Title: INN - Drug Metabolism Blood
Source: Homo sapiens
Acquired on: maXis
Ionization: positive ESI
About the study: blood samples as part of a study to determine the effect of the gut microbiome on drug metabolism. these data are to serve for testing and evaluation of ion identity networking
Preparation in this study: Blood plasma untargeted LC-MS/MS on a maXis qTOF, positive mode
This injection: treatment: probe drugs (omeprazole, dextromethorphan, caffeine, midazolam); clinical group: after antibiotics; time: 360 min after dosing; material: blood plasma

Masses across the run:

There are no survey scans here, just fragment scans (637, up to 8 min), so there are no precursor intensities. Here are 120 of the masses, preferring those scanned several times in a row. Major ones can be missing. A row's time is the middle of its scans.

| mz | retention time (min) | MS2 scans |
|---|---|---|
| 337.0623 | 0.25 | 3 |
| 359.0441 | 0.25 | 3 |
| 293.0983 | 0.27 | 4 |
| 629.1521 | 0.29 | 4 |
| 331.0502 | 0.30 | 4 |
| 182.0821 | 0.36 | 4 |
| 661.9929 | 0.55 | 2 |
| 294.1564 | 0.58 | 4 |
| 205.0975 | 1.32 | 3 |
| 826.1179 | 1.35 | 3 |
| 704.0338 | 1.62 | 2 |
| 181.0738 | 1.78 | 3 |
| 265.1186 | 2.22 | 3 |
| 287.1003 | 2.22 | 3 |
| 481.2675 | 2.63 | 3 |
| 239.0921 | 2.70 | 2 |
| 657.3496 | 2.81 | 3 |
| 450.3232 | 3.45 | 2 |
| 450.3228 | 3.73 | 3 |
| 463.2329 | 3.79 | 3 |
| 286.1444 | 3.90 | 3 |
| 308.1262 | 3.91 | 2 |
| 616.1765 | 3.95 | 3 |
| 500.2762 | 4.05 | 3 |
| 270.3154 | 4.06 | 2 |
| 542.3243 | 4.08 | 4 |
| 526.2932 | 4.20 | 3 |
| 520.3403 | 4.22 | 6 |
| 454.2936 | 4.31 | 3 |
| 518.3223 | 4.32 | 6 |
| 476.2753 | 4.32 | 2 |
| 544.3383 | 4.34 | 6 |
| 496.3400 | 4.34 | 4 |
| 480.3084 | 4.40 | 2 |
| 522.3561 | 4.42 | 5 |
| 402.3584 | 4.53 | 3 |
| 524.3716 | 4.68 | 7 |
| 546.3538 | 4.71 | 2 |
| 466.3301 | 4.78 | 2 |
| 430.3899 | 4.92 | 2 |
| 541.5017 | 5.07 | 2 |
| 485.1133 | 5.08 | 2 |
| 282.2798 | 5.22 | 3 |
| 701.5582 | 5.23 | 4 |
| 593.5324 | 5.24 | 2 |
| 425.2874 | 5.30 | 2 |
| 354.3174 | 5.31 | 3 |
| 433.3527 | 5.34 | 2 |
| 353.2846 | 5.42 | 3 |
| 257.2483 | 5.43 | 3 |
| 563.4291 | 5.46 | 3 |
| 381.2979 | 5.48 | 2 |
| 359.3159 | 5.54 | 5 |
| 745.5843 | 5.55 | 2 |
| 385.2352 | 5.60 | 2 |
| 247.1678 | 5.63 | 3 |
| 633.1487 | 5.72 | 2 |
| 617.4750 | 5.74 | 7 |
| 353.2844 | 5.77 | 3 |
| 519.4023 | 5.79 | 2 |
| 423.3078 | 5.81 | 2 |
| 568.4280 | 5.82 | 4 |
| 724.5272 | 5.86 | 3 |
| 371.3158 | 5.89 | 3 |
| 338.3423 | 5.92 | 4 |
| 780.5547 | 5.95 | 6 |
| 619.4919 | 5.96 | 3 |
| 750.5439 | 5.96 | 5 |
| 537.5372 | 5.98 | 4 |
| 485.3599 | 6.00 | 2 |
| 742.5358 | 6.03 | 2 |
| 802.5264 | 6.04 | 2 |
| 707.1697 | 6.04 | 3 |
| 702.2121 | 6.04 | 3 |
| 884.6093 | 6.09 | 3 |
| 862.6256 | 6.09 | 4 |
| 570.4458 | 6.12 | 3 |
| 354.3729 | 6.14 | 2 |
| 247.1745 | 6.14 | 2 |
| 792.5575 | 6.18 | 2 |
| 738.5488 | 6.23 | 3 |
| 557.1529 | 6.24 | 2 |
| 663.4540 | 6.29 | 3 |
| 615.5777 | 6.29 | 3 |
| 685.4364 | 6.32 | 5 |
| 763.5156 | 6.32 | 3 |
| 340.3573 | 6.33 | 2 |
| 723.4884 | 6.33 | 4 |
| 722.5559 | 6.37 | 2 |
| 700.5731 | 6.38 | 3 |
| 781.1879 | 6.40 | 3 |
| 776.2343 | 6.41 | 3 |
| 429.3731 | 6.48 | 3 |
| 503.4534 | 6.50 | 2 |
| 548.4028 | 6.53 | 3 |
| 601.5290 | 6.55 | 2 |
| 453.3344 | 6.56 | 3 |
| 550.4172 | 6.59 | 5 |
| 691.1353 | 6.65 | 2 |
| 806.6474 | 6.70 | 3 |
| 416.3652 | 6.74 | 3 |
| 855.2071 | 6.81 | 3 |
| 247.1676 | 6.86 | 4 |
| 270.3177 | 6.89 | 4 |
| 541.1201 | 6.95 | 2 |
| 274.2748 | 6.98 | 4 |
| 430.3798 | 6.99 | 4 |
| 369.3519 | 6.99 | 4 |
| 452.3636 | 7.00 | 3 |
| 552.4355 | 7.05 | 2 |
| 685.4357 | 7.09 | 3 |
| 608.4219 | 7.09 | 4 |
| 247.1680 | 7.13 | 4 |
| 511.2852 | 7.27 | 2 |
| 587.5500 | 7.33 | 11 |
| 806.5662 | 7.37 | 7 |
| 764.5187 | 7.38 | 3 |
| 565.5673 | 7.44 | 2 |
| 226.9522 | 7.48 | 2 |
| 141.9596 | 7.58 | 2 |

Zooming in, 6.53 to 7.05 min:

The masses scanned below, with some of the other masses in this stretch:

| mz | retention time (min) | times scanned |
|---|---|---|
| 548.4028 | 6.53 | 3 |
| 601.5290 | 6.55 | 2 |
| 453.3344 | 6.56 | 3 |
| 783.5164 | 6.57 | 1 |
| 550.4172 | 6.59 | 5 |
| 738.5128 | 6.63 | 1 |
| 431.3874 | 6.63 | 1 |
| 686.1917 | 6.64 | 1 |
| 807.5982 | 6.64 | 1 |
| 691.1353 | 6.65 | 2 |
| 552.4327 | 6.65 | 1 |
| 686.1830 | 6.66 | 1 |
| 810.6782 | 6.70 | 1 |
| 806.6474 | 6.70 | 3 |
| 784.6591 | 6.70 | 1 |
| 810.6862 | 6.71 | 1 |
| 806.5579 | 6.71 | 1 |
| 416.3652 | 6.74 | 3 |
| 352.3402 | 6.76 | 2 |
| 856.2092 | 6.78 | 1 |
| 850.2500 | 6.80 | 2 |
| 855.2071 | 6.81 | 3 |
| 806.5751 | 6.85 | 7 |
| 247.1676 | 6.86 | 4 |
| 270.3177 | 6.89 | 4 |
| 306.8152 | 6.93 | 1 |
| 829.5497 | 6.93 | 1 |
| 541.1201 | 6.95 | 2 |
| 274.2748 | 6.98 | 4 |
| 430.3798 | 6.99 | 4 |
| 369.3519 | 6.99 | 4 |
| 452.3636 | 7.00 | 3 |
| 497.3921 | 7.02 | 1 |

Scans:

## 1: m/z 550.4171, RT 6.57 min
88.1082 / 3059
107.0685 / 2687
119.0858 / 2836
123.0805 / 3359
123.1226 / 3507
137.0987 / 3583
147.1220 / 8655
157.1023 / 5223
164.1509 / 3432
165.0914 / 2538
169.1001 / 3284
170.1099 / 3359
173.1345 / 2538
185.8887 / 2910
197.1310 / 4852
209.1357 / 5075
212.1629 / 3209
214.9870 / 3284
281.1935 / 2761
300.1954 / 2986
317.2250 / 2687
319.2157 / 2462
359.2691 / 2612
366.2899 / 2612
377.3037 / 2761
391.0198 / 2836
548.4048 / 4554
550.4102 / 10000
By mass alone: 157.1023 C12H13+, 119.0858 C9H11+.

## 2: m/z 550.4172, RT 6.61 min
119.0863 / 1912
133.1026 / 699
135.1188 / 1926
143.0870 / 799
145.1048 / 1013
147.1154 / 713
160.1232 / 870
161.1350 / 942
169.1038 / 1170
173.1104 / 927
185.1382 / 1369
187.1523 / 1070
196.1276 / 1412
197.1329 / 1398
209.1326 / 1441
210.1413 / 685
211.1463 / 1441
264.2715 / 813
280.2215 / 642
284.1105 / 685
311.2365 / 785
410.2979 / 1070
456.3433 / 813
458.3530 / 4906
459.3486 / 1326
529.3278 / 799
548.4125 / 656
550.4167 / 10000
By mass alone: 143.0870 C11H11+, 133.1026 C10H13+, 119.0863 C9H11+.

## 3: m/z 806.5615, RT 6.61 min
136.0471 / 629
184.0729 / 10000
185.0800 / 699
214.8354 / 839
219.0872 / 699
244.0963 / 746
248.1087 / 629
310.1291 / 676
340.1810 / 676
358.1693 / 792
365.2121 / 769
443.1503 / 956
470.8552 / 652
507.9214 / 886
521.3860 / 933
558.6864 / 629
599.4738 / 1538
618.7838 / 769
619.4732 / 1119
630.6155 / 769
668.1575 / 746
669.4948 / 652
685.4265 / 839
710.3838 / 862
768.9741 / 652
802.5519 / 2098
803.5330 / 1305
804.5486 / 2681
Ion formula probably C46H79NO8P+. What was isolated is the M+2 isotope of that ion.

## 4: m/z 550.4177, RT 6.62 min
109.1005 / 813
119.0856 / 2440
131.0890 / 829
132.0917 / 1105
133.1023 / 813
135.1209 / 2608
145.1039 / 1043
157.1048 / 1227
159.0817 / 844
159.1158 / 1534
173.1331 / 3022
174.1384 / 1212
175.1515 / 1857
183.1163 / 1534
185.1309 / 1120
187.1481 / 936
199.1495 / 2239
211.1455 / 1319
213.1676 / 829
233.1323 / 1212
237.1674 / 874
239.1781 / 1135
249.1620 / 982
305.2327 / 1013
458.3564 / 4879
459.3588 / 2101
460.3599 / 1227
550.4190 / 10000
By mass alone: 173.1331 C13H17+, 133.1023 C10H13+, 119.0856 C9H11+.

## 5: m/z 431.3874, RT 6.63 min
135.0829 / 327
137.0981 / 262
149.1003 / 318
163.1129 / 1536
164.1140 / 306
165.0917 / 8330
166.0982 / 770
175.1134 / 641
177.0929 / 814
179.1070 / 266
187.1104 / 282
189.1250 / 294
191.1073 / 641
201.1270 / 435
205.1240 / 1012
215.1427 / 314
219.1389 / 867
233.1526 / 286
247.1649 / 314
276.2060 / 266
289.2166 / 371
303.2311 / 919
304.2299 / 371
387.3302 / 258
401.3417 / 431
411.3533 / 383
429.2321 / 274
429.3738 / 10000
Likely formula C29H50O2 ([M+H]+, ion C29H51O2+). Confidence 0.94. Likely class: Prenol lipids.
Structure candidates for C29H50O2 [M+H]+, most likely first: alpha-Tocopherol, Cc1c(C)c2c(c(C)c1O)CCC(C)(CCCC(C)CCCC(C)CCCC(C)C)O2 (0.24); 2-hexadecyl-2,5,7,8-tetramethyl-3,4-dihydrochromen-6-ol, CCCCCCCCCCCCCCCCC1(C)CCc2c(C)c(O)c(C)c(C)c2O1 (0.14); Cc1c(C)c2c(c(C)c1O)CC(CCCC(C)CCCC(C)CCCC(C)C)C(C)O2 (0.12); CCc1c(O)cc(C)c2c1CCC(C)(CCCC(C)CCCC(C)CCCC(C)C)O2 (0.07); CC(=CCCC(C)CCCC(C)CCCC(C)C)CCc1c(C)c(O)c(C)c(C)c1O (0.04); something else (0.39)
Peak formulas, by exact mass: 401.3417: C27H45O2+ (loss of C2H6); 219.1389: C14H19O2+; 205.1240: C13H17O2+; 191.1073: C12H15O2+; 177.0929: C11H13O2+; 175.1134: C12H15O+; 165.0917: C10H13O2+; 163.1129: C11H15O+

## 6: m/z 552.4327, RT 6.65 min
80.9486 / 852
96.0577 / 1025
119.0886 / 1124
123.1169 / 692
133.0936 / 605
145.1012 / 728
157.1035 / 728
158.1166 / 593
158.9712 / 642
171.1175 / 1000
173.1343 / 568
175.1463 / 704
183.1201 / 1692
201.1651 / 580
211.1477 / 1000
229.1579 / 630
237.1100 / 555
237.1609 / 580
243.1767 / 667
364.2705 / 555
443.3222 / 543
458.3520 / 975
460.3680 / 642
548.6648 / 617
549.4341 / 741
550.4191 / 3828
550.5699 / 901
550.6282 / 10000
By mass alone: 171.1175 C13H15+, 145.1012 C11H13+, 123.1169 C9H15+.

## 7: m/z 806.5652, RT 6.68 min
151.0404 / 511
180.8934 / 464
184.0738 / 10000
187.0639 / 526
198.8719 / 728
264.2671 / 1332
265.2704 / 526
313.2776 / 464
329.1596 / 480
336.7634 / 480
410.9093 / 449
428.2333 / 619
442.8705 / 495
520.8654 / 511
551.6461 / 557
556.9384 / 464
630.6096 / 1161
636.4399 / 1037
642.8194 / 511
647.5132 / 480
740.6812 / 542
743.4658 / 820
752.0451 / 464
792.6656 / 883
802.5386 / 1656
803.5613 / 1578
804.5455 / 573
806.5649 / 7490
Level 3: PC 38:6 | C46H80NO8P | [M+H]+.
Peak formulas, by exact mass: 806.5649: C46H81NO8P+ (precursor); 636.4399: C36H63NO6P+; 184.0738: C5H15NO4P+; 151.0404: C8H7O3+

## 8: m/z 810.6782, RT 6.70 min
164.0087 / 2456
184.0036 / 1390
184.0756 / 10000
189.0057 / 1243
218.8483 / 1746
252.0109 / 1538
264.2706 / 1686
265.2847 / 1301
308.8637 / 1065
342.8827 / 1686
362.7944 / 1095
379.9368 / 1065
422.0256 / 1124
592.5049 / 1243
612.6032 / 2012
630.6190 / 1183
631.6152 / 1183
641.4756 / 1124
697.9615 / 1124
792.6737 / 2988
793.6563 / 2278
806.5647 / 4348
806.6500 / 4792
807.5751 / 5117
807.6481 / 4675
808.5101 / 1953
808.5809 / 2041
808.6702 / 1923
Mass differences fit NH3 to 793.6563, H2O to 792.6737, C6H12O6 to 630.6190.

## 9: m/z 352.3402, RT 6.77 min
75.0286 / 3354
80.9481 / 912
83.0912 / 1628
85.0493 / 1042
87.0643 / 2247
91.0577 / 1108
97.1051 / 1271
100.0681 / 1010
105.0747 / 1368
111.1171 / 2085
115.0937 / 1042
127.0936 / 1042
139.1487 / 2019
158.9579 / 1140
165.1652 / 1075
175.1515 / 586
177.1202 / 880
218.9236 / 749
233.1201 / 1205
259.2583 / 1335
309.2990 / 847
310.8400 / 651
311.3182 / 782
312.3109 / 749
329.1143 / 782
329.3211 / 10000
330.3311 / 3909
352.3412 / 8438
By mass alone: 139.1487 C10H19+, 111.1171 C8H15+.

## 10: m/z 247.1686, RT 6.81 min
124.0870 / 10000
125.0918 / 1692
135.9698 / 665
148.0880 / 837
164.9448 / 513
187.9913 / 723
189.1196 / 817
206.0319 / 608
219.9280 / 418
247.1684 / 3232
Ion formula probably C16H23O2+. This scan alone may not settle the call.

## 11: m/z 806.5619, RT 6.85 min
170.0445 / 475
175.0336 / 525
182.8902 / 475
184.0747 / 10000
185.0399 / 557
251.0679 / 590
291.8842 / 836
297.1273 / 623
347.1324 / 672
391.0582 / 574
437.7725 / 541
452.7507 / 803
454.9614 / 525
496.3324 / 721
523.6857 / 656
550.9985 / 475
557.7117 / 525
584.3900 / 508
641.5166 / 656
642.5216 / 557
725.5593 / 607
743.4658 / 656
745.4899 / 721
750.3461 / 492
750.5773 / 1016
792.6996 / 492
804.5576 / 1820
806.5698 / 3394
Ion formula probably C46H79NO8P+. What was isolated is the M+2 isotope of that ion. Confidence 0.51.

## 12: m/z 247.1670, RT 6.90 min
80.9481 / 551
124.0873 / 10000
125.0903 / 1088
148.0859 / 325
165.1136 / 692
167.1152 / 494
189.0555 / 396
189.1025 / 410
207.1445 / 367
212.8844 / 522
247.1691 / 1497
Ion formula probably C12H19N6+. This scan alone may not settle the call. Confidence 0.90.
Peak formulas, by exact mass: 247.1691: C12H19N6+ (precursor); 165.1136: C8H13N4+ (loss of C4H6N2); 124.0873: C6H10N3+

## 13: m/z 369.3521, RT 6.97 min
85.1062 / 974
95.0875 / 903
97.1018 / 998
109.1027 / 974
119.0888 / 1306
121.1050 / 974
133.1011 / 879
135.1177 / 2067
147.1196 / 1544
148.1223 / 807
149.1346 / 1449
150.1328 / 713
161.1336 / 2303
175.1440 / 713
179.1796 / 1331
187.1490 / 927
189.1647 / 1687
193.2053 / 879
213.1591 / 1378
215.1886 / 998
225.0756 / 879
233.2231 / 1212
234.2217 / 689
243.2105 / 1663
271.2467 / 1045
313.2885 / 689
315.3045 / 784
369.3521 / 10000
Composition C27H45+; not identified further.

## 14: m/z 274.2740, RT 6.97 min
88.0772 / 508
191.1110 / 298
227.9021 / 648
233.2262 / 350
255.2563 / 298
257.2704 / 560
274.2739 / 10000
Ion formula probably C16H36NO2+.

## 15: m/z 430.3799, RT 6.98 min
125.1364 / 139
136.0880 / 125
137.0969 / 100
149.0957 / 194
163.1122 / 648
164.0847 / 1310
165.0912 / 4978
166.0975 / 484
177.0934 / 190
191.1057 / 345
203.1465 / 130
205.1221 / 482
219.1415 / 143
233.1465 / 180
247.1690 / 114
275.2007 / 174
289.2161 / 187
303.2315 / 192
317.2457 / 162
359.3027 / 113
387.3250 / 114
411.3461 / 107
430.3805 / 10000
Formula candidates: C27H48N3O+ 0.18.

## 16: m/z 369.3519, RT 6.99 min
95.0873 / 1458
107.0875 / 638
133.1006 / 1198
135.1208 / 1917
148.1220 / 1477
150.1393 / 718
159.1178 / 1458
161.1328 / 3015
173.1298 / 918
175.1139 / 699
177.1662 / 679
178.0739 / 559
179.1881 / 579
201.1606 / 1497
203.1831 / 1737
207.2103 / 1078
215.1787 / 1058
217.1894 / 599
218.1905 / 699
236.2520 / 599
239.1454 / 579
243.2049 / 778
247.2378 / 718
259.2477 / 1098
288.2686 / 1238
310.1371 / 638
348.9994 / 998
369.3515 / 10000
Composition C27H45+; not identified further.

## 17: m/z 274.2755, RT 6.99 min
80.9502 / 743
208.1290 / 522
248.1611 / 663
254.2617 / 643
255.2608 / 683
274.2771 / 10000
Ion formula probably C16H36NO2+. This scan alone may not settle the call.

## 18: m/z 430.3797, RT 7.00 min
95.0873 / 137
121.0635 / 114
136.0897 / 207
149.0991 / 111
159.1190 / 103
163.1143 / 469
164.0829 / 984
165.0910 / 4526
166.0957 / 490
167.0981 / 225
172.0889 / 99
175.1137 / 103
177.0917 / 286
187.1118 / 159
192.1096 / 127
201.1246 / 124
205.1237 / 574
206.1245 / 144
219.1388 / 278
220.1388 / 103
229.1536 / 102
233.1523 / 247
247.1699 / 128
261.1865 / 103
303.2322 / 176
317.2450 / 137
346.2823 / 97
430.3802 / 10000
Formula candidates: C27H48N3O+ 0.16.

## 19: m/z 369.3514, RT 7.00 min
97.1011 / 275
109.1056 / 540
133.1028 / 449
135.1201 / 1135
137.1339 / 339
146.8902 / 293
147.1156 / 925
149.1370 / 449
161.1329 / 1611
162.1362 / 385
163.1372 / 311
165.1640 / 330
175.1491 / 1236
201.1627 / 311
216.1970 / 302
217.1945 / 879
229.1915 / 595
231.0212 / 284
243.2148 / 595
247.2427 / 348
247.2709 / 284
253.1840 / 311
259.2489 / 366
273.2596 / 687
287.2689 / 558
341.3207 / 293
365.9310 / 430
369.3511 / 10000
Mass differences fit C2H4 to 341.3207. By mass alone: 165.1640 C12H21+, 161.1329 C12H17+, 137.1339 C10H17+, 97.1011 C7H13+.

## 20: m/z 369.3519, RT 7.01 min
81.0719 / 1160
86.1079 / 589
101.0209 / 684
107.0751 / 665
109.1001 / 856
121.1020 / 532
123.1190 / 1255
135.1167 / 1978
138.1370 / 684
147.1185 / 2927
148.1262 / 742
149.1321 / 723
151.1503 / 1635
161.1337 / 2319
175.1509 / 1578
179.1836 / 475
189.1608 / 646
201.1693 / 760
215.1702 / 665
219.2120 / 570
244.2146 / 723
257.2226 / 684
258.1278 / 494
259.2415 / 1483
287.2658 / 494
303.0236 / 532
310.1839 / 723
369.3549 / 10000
Composition C27H45+; not identified further.

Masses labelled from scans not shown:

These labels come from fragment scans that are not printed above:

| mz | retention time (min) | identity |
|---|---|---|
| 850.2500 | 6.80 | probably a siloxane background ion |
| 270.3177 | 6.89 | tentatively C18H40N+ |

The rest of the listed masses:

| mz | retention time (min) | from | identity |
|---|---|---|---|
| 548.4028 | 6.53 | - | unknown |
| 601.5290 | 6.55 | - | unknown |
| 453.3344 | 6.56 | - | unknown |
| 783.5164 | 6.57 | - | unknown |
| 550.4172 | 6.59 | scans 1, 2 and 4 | unknown |
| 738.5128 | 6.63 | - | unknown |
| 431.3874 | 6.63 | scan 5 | probably C29H50O2 [M+H]+ |
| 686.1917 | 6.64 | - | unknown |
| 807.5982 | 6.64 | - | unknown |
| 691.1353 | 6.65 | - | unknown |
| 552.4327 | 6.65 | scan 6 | unknown |
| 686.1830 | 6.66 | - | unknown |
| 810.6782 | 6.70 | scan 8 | unknown |
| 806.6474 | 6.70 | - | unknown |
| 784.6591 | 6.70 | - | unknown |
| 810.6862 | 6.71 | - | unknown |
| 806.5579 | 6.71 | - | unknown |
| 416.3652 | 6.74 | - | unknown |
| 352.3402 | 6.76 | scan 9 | unknown |
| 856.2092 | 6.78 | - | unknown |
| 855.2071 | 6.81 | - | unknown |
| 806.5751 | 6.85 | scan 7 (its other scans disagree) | PC 38:6, C46H80NO8P [M+H]+ |
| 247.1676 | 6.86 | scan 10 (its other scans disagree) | tentatively C16H23O2+ |
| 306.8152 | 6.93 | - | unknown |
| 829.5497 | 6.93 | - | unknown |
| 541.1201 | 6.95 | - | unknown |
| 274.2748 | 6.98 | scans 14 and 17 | tentatively C16H36NO2+ |
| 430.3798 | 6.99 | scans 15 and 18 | unknown |
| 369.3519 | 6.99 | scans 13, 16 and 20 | probably C27H45+ |
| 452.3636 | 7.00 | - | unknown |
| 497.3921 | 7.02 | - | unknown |